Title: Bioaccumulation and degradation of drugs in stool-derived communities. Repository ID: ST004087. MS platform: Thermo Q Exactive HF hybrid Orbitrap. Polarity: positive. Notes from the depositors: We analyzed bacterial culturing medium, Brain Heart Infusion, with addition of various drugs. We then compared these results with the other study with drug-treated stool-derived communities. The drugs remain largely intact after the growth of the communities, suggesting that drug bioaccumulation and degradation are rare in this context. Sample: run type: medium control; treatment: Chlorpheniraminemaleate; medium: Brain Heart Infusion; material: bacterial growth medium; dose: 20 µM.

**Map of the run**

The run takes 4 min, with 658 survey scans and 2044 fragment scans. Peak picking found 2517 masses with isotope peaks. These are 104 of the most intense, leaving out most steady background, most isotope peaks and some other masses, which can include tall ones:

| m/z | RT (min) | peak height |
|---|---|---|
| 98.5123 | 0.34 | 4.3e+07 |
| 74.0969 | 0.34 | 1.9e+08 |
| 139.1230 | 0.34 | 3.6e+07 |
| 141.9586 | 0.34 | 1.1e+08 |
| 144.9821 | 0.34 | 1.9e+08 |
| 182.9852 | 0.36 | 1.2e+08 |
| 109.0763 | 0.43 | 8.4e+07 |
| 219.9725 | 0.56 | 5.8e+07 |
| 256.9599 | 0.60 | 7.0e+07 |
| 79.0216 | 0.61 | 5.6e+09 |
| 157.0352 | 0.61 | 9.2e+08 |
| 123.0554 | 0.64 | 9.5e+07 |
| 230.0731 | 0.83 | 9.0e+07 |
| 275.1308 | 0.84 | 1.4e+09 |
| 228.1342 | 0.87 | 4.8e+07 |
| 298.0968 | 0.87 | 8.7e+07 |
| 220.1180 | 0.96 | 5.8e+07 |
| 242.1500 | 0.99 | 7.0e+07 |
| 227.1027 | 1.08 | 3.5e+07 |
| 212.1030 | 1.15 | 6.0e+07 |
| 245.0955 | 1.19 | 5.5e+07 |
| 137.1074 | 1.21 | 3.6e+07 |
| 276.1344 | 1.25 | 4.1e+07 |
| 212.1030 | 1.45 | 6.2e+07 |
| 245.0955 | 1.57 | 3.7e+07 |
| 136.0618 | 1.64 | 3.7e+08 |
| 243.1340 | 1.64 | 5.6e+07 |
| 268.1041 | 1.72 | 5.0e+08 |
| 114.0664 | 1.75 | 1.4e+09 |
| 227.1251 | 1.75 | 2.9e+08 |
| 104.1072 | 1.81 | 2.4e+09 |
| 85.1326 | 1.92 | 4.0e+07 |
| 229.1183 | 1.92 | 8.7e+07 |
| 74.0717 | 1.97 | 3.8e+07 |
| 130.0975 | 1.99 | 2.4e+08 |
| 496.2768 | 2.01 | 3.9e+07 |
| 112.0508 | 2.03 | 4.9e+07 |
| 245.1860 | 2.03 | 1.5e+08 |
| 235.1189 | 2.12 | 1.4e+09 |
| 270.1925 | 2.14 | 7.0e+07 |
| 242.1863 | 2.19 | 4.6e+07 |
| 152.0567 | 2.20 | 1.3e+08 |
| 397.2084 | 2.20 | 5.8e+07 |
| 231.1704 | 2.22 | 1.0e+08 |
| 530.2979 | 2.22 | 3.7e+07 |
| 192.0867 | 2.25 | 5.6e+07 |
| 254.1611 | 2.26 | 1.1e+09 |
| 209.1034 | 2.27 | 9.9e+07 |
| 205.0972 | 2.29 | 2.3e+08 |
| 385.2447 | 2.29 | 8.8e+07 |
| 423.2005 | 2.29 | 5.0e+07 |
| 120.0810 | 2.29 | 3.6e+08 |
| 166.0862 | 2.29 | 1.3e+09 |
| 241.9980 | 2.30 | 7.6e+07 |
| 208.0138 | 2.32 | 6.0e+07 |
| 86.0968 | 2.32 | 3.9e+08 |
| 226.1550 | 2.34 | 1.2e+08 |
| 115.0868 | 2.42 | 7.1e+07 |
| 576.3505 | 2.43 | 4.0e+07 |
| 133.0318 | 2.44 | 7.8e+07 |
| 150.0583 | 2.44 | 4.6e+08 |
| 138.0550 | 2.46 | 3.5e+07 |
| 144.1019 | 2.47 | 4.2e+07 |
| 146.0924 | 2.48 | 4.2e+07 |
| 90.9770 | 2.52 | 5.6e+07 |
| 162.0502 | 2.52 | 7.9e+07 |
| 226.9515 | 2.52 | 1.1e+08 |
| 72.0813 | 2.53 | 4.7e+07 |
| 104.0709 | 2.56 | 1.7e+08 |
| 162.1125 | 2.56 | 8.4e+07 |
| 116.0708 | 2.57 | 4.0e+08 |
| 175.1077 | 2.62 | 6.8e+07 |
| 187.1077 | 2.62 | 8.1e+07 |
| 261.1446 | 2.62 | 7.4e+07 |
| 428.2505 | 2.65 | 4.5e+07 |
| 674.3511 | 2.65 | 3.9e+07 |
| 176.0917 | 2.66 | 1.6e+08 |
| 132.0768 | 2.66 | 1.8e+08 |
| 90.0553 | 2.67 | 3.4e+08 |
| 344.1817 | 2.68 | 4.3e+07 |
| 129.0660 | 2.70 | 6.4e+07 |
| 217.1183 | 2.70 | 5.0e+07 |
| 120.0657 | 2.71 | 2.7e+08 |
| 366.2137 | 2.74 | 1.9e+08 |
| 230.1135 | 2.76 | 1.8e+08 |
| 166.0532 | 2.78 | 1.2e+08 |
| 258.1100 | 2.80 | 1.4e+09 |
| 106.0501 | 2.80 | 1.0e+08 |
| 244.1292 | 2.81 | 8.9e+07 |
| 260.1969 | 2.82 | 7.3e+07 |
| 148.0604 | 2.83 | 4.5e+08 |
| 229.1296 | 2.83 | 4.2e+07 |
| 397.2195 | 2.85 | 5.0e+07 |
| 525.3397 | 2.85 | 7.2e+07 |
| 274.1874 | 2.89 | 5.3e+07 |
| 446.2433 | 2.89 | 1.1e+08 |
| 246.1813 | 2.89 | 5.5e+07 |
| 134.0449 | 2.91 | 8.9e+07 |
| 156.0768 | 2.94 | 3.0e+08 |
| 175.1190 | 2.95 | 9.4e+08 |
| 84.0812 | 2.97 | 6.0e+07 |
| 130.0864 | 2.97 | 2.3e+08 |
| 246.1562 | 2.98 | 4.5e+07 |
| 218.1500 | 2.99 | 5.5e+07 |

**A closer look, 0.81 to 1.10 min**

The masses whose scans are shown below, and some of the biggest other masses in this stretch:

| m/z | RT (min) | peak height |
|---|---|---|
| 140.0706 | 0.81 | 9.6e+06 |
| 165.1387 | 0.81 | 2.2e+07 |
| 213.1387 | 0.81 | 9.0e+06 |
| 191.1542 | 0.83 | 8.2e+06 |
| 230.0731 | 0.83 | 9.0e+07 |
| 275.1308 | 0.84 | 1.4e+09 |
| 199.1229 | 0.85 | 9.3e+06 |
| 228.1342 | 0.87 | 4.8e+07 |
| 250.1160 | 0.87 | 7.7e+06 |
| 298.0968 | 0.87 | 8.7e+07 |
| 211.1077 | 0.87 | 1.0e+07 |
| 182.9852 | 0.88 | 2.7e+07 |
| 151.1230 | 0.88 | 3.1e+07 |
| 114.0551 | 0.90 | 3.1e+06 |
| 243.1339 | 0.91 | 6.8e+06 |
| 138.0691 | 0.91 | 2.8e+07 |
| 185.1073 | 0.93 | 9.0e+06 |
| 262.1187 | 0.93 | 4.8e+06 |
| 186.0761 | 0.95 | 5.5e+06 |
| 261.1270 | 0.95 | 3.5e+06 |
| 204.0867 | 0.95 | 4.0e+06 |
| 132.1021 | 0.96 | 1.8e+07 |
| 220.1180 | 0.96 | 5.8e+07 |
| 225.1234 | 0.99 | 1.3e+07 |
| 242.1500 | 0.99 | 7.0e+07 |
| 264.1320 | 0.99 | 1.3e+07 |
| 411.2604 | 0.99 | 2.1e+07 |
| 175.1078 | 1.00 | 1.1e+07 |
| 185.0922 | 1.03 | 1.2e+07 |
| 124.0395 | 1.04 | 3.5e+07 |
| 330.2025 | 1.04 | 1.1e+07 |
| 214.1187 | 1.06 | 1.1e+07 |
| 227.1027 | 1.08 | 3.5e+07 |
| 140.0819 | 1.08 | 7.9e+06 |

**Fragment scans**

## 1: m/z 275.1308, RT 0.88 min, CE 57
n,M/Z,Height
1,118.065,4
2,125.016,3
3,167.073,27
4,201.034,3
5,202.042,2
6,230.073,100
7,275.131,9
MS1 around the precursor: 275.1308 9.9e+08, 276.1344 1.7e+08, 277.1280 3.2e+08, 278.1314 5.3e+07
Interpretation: [M+H]+, C16H19ClN2, CN(C)CCC(c1ccc(Cl)cc1)c1ccccn1, chlorpheniramine [level 2].
Peak formulas, by exact mass: 275.131 = C16H20ClN2+ precursor | 230.073 = C14H13ClN+ (C2H7N lost) | 202.042 = C12H9ClN+ (*C(c1ccc(Cl)cc1)c1ccccn1) | 167.073 = C12H9N+• | 125.016 = C7H6Cl+ chlorobenzyl | 118.065 = C8H8N+

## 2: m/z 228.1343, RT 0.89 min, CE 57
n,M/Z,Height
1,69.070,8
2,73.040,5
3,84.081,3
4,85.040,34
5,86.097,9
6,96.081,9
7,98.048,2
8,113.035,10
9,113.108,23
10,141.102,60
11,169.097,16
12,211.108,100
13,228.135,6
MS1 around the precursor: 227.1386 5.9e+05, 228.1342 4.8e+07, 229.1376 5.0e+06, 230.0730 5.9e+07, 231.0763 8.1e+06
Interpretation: C10H18N3O3+; most likely C10H17N3O3 as [M+H]+. No structure assigned.
Possible structures for C10H17N3O3 [M+H]+ (probability): Cordycedipeptide A, CCC(C)C1NC(=O)C(CC(N)=O)NC1=O, p=0.39 | CC(C)CC1NC(=O)C(CC(N)=O)NC1=O, p=0.20 | other, p=0.41
Peak formulas, by exact mass: 228.135 = C10H18N3O3+ precursor | 211.108 = C10H15N2O3+ (NH3 lost) | 169.097 = C8H13N2O2+ (C2H5NO lost) | 141.102 = C7H13N2O+ (C3H5NO2 lost) | 113.108 = C6H13N2+ | 113.035 = C4H5N2O2+ | 96.081 = C6H10N+ | 86.097 = C5H12N+ | 85.040 = C3H5N2O+ | 73.040 = C2H5N2O+ | 69.070 = C5H9+

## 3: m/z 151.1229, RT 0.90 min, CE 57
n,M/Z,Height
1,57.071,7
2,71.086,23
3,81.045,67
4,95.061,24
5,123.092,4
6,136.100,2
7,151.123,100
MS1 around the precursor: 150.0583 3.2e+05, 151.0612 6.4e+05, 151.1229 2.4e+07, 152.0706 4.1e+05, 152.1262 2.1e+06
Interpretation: Composition C9H15N2+; not identified further.
Peak formulas, by exact mass: 151.123 = C9H15N2+ precursor | 123.092 = C7H11N2+ (C2H4 lost) | 95.061 = C5H7N2+ (C4H8 lost) | 81.045 = C4H5N2+ (C5H10 lost) | 71.086 = C5H11+ (C4H4N2 lost) | 57.071 = C4H9+ (C5H6N2 lost)

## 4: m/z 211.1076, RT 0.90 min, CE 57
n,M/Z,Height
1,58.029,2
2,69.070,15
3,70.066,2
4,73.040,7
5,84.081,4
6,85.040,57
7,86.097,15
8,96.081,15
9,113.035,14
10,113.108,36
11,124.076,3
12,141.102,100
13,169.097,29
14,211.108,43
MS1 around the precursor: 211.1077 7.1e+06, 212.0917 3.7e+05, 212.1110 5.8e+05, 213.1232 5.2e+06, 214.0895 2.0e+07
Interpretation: Comes out with scan 2, and together they fit one molecule, C10H17N3O3, as [M+H]+ there and [M+H-NH3]+ here. So this ion is probably C10H15N2O3+.
Peak formulas, by exact mass: 211.108 = C10H15N2O3+ precursor | 169.097 = C8H13N2O2+ (C2H2O lost) | 141.102 = C7H13N2O+ (C3H2O2 lost) | 113.108 = C6H13N2+ (C4H2O3 lost) | 113.035 = C4H5N2O2+ (C6H10O lost) | 96.081 = C6H10N+ | 86.097 = C5H12N+ | 85.040 = C3H5N2O+ | 84.081 = C5H10N+ | 73.040 = C2H5N2O+ | 69.070 = C5H9+

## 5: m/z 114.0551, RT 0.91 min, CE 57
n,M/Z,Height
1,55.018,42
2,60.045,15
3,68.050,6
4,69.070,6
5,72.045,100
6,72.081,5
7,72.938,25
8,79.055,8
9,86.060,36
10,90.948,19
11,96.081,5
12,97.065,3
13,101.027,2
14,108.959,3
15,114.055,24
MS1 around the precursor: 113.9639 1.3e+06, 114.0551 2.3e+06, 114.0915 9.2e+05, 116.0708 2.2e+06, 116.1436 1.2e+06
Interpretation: Composition C5H8NO2+; not identified further.
Possible structures (probability): N-formyl-N-methylprop-2-enamide, C=CC(=O)N(C)C=O as [M+H]+, p=0.06 | N-Acetyl-beta-alanine, CC(=O)NCCC(=O)O as [M+H-H2O]+, p=0.05 | N-ethenyl-N-formylacetamide, C=CN(C=O)C(C)=O as [M+H]+, p=0.03 | Glutarimide, O=C1CCCC(=O)N1 as [M+H]+, p=0.03 | other, p=0.83
Peak formulas, by exact mass: 114.055 = C5H8NO2+ precursor | 86.060 = C4H8NO+ (CO lost) | 72.045 = C3H6NO+ (C2H2O lost) | 68.050 = C4H6N+ (CH2O2 lost) | 60.045 = C2H6NO+ (C3H2O lost) | 55.018 = C3H3O+ (C2H5NO lost)

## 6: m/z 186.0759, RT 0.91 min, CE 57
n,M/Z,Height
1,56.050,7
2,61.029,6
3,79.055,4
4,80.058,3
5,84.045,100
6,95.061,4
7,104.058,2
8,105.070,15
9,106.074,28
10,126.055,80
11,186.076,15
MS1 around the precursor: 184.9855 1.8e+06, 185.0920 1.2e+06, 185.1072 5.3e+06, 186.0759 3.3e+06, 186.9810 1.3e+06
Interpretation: Composition C8H12NO4+; not identified further.
Peak formulas, by exact mass: 186.076 = C8H12NO4+ precursor | 126.055 = C6H8NO2+ (C2H4O2 lost) | 84.045 = C4H6NO+ | 61.029 = C2H5O2+ | 56.050 = C3H6N+

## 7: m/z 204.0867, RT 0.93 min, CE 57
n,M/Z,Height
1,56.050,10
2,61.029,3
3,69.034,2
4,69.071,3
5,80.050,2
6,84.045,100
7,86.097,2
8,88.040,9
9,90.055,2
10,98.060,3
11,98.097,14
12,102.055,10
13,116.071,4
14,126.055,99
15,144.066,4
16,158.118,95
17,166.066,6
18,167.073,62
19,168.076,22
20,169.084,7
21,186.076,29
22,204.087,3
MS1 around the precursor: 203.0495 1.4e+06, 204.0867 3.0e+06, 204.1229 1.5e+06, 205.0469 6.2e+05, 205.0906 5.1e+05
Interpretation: Composition C8H14NO5+; not identified further.
Possible structures (probability): N-acetylglucosamine, CC(=O)NC1C(O)OC(CO)C(O)C1O as [M+H-H2O]+, p=0.21 | CC1=NC2C(O1)OC(CO)C(O)C2O as [M+H]+, p=0.07 | CC(=O)NC1C2OCC(O2)C(O)C1O as [M+H]+, p=0.06 | 2-Acetamidoglucal, CC(=O)NC1=COC(CO)C(O)C1O as [M+H]+, p=0.03 | other, p=0.63
Peak formulas, by exact mass: 204.087 = C8H14NO5+ precursor | 186.076 = C8H12NO4+ (H2O lost) | 144.066 = C6H10NO3+ (C2H4O2 lost) | 126.055 = C6H8NO2+ (C2H6O3 lost) | 102.055 = C4H8NO2+ | 98.097 = C6H12N+ | 88.040 = C3H6NO2+ | 84.045 = C4H6NO+ | 56.050 = C3H6N+

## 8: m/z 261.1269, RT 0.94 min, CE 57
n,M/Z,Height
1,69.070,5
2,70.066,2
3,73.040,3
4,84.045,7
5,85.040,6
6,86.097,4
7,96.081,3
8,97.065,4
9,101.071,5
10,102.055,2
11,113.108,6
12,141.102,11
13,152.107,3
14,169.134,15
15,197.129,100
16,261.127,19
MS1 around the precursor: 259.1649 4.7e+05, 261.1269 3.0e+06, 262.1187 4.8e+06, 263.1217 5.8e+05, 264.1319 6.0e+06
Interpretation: C11H21N2O3S+; most likely C11H20N2O3S as [M+H]+. No structure assigned. Likely class: Carboxylic acids and derivatives.
Peak formulas, by exact mass: 261.127 = C11H21N2O3S+ precursor | 197.129 = C10H17N2O2+ (CH4OS lost) | 169.134 = C9H17N2O+ (C2H4O2S lost) | 141.102 = C7H13N2O+ | 113.108 = C6H13N2+ | 101.071 = C4H9N2O+ | 85.040 = C3H5N2O+ | 84.045 = C4H6NO+ | 69.070 = C5H9+

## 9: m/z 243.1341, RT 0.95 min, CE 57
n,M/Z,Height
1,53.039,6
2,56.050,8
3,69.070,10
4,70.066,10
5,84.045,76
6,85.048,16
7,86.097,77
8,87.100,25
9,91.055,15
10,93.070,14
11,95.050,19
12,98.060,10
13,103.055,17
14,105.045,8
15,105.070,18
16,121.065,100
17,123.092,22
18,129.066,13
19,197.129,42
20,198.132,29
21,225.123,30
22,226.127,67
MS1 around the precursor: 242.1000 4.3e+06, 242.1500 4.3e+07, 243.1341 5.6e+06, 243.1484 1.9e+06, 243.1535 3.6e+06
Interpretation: C11H19N2O4+; most likely C11H18N2O4 as [M+H]+. No structure assigned. Likely class: Carboxylic acids and derivatives.
Possible structures for C11H18N2O4 [M+H]+ (probability): CC(C)CC1NC(=O)C(CCC(=O)O)NC1=O, p=0.48 | 3-(5-butan-2-yl-3,6-dioxopiperazin-2-yl)propanoic acid, CCC(C)C1NC(=O)C(CCC(=O)O)NC1=O, p=0.04 | other, p=0.48
Peak formulas, by exact mass: 225.123 = C11H17N2O3+ (H2O lost) | 197.129 = C10H17N2O2+ (CH2O2 lost) | 129.066 = C5H9N2O2+ | 123.092 = C7H11N2+ | 121.065 = C8H9O+ | 105.070 = C8H9+ | 105.045 = C6H5N2+ | 103.055 = C8H7+ | 98.060 = C5H8NO+ | 95.050 = C6H7O+ | 93.070 = C7H9+ | 91.055 = C7H7+ | 86.097 = C5H12N+ | 84.045 = C4H6NO+ | 70.066 = C4H8N+ | 69.070 = C5H9+ | 56.050 = C3H6N+ | 53.039 = C4H5+

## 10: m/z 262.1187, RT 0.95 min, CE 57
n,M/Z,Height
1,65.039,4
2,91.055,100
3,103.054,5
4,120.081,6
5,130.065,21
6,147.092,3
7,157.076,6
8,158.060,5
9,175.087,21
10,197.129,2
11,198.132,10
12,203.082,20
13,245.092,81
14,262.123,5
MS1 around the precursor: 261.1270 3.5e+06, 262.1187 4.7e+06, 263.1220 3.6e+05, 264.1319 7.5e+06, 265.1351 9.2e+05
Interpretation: C13H16N3O3+; most likely C13H15N3O3 as [M+H]+. No structure assigned.
Possible structures for C13H15N3O3 [M+H]+ (probability): 2-[(2S,5S)-5-benzyl-3,6-dioxopiperazin-2-yl]acetamide, NC(=O)CC1NC(=O)C(Cc2ccccc2)NC1=O (in silico), p=0.21 | other, p=0.79
Peak formulas, by exact mass: 245.092 = C13H13N2O3+ (NH3 lost) | 203.082 = C11H11N2O2+ (C2H5NO lost) | 175.087 = C10H11N2O+ (C3H5NO2 lost) | 158.060 = C10H8NO+ | 157.076 = C10H9N2+ | 130.065 = C9H8N+ | 120.081 = C8H10N+ | 103.054 = C8H7+ | 91.055 = C7H7+ | 65.039 = C5H5+

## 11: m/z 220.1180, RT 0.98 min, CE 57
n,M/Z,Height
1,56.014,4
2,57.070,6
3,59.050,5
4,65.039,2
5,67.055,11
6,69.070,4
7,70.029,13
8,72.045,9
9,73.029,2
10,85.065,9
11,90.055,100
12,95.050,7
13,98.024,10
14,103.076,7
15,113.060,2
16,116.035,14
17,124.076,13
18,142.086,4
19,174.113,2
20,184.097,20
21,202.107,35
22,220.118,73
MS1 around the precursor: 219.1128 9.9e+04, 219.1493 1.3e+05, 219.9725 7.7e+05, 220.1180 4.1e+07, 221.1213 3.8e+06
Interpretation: Level 2: pantothenic acid | C9H17NO5 | [M+H]+ | C(O)(C(=O)NCCC(=O)O)C(C)(C)CO.
Peak formulas, by exact mass: 220.118 = C9H18NO5+ precursor | 202.107 = C9H16NO4+ (H2O lost) | 184.097 = C9H14NO3+ (2 H2O lost) | 174.113 = C8H16NO3+ (CH2O2 lost) | 142.086 = C7H12NO2+ (C2H6O3 lost) | 124.076 = C7H10NO+ | 116.035 = C4H6NO3+ (*C(=O)NCCC(=O)O) | 113.060 = C6H9O2+ | 103.076 = C5H11O2+ (*C(O)C(C)(C)CO) | 98.024 = C4H4NO2+ | 95.050 = C6H7O+ | 90.055 = C3H8NO2+ | 85.065 = C5H9O+ | 73.029 = C3H5O2+ | 72.045 = C3H6NO+ | 70.029 = C3H4NO+ | 69.070 = C5H9+ | 67.055 = C5H7+ | 59.050 = C3H7O+ | 57.070 = C4H9+

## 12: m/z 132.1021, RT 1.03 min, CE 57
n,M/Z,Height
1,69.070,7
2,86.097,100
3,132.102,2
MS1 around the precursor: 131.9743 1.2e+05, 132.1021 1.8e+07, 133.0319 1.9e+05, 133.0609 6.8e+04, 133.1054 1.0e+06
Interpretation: Composition C6H14NO2+; not identified further. Possibly formed in the source.
Peak formulas, by exact mass: 132.102 = C6H14NO2+ precursor | 86.097 = C5H12N+ (CH2O2 lost) | 69.070 = C5H9+ (CH5NO2 lost)

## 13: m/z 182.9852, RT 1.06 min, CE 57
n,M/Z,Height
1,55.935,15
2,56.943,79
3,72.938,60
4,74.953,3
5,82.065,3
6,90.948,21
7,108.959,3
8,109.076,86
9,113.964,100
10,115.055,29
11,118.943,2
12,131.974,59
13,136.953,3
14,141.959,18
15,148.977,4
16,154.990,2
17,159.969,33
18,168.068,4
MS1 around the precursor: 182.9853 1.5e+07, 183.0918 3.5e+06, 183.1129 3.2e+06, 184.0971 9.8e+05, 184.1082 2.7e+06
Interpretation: Reads as inorganic or metal-containing ion.

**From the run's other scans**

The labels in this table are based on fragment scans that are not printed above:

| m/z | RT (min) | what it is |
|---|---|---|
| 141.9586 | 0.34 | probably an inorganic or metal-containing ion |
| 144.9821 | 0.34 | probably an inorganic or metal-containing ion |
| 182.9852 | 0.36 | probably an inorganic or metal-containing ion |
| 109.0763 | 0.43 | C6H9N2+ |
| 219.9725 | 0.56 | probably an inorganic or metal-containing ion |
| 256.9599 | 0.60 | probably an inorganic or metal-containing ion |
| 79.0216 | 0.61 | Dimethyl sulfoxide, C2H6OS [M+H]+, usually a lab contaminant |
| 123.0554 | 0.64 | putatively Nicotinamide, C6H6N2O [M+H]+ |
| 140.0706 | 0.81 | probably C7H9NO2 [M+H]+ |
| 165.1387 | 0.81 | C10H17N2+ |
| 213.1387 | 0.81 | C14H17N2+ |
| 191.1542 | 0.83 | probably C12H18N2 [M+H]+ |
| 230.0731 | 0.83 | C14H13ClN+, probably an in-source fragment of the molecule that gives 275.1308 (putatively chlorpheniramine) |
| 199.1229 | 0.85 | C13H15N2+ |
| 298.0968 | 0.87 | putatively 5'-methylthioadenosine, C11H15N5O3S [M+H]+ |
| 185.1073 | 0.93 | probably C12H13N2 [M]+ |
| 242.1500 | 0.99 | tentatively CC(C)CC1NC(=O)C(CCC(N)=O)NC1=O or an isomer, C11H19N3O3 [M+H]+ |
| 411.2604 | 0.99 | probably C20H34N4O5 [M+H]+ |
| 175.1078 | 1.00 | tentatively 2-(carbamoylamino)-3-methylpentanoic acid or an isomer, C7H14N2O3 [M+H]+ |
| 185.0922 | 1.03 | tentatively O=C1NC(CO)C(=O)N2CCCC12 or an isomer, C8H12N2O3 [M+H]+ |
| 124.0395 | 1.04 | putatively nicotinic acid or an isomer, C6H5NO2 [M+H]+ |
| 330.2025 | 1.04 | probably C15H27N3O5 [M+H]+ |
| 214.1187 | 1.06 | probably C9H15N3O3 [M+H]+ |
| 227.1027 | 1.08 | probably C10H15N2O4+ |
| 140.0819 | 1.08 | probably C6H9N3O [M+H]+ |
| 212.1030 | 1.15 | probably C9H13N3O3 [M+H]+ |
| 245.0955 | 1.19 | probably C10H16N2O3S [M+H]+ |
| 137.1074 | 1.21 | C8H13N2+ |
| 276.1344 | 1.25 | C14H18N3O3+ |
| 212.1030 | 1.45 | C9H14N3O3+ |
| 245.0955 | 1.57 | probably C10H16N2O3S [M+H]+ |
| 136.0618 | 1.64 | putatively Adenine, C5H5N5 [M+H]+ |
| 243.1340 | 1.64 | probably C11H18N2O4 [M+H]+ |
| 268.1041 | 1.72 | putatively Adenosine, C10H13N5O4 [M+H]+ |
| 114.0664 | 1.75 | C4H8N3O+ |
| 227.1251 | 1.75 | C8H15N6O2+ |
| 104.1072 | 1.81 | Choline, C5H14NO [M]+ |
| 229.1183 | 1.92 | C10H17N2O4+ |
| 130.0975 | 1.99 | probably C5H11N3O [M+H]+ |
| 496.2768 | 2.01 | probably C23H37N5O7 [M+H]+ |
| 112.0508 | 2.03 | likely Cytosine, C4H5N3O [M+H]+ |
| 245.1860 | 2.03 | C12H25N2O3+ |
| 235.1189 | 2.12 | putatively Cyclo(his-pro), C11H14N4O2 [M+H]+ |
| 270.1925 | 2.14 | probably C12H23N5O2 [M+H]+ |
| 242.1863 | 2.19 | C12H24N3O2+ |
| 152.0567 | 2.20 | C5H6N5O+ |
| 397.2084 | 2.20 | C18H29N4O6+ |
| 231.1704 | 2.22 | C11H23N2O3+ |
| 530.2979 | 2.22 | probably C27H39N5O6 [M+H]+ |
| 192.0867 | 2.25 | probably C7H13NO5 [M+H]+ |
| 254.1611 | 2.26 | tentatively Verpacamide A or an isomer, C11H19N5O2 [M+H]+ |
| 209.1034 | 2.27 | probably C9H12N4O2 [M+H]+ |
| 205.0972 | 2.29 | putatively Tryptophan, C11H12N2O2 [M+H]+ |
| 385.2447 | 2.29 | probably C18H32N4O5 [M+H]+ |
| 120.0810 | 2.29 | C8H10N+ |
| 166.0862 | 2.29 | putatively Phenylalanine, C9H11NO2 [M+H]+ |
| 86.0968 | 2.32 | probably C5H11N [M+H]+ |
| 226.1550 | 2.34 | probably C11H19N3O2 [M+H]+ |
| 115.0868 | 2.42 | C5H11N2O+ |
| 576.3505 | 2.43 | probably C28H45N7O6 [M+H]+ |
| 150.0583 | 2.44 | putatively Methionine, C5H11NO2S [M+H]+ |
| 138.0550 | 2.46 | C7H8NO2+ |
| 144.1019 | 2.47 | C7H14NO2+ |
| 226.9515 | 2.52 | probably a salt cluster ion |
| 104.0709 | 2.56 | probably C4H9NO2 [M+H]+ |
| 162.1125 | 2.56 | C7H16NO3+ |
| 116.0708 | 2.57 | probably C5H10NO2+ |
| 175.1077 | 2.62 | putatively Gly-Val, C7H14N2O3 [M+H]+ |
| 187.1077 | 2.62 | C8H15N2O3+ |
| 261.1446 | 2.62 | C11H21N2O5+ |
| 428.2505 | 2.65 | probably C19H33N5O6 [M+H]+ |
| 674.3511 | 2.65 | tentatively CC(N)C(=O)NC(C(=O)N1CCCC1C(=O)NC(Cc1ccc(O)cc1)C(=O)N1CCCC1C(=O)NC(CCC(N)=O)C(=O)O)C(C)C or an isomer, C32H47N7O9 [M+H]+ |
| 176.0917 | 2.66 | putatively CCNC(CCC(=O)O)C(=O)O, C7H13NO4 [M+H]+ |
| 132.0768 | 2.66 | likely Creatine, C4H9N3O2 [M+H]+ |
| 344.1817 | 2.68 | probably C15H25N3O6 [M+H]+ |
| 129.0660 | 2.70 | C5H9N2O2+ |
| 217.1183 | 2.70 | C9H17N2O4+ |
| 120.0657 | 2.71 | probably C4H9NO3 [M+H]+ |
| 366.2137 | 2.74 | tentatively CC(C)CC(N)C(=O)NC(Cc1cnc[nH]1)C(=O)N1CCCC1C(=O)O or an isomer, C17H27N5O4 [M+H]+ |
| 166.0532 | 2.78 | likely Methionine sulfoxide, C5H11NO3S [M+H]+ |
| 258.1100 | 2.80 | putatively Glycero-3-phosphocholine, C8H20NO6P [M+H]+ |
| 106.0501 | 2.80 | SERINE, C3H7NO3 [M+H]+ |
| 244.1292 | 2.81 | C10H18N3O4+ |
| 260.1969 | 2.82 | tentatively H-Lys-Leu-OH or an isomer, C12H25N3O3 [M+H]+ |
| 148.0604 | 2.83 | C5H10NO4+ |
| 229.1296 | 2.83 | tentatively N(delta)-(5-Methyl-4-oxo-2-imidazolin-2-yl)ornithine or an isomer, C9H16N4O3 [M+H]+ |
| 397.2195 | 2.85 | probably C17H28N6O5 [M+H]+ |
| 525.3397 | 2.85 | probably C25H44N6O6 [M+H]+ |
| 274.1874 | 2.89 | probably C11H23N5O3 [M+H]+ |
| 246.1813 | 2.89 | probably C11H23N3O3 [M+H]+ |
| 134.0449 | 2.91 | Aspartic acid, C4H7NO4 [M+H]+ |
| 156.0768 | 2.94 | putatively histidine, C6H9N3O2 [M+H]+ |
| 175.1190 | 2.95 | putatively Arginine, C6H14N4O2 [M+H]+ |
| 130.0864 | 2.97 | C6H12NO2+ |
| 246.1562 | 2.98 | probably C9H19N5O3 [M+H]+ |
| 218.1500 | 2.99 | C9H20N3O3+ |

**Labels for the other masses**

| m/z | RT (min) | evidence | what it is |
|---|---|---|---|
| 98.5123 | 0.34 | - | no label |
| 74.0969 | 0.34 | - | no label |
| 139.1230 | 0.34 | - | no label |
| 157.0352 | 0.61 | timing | probably [2M+H]+ of the molecule that gives 79.0216 (Dimethyl sulfoxide), usually a lab contaminant |
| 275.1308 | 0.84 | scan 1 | putatively chlorpheniramine, C16H19ClN2 [M+H]+ |
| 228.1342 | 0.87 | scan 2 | probably C10H17N3O3 [M+H]+ |
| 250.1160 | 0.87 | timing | probably [M+Na]+ of the molecule that gives 228.1342 (C10H17N3O3) |
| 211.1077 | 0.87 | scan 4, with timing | probably [M+H-NH3]+ of the molecule that gives 228.1342 (C10H17N3O3) |
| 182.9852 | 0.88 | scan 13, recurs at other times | probably an inorganic or metal-containing ion (perhaps background, or a peak's tail) |
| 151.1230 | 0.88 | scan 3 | C9H15N2+ |
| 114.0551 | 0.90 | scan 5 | C5H8NO2+ |
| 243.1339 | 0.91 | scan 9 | probably C11H18N2O4 [M+H]+ |
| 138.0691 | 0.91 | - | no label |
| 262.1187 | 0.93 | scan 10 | probably C13H15N3O3 [M+H]+ |
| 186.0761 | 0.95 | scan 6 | C8H12NO4+ |
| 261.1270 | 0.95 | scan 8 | probably C11H20N2O3S [M+H]+ |
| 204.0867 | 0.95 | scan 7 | C8H14NO5+ |
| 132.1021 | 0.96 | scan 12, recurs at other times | C6H14NO2+ (perhaps background, or a peak's tail) |
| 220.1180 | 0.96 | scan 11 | putatively pantothenic acid, C9H17NO5 [M+H]+ |
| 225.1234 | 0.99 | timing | probably [M+H-NH3]+ of the molecule that gives 242.1500 (tentatively CC(C)CC1NC(=O)C(CCC(N)=O)NC1=O or an isomer) |
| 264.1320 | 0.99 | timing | probably [M+Na]+ of the molecule that gives 242.1500 (tentatively CC(C)CC1NC(=O)C(CCC(N)=O)NC1=O or an isomer) |
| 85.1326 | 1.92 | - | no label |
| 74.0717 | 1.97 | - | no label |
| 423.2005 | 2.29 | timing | probably [M+K]+ of the molecule that gives 385.2447 (C18H32N4O5) |
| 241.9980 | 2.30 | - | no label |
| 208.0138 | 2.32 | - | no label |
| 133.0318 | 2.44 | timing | probably [M+H-NH3]+ of the molecule that gives 150.0583 (putatively Methionine) |
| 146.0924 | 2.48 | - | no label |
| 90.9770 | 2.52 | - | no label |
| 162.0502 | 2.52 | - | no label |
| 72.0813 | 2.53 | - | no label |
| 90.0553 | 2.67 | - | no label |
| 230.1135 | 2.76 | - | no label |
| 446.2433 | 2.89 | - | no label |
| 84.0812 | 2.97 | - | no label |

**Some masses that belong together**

- At 0.61 min, 2 masses probably come from one molecule, Dimethyl sulfoxide (C2H6OS), usually a lab contaminant: 79.0216 [M+H]+ and 157.0352 [2M+H]+.
- At 0.84 min, 2 masses probably come from one molecule, putatively chlorpheniramine (C16H19ClN2): 275.1308 [M+H]+ and 230.0731 fragment.
- At 0.87 min, 3 masses probably come from one molecule, C10H17N3O3: 228.1342 [M+H]+, 250.1160 [M+Na]+ and 211.1077 [M+H-NH3]+.
- At 0.99 min, 3 masses probably come from one molecule, tentatively CC(C)CC1NC(=O)C(CCC(N)=O)NC1=O or an isomer (C11H19N3O3): 242.1500 [M+H]+, 264.1320 [M+Na]+ and 225.1234 [M+H-NH3]+.
- At 2.29 min, 2 masses probably come from one molecule, C18H32N4O5: 385.2447 [M+H]+ and 423.2005 [M+K]+.
- At 2.44 min, 2 masses probably come from one molecule, putatively Methionine (C5H11NO2S): 150.0583 [M+H]+ and 133.0318 [M+H-NH3]+.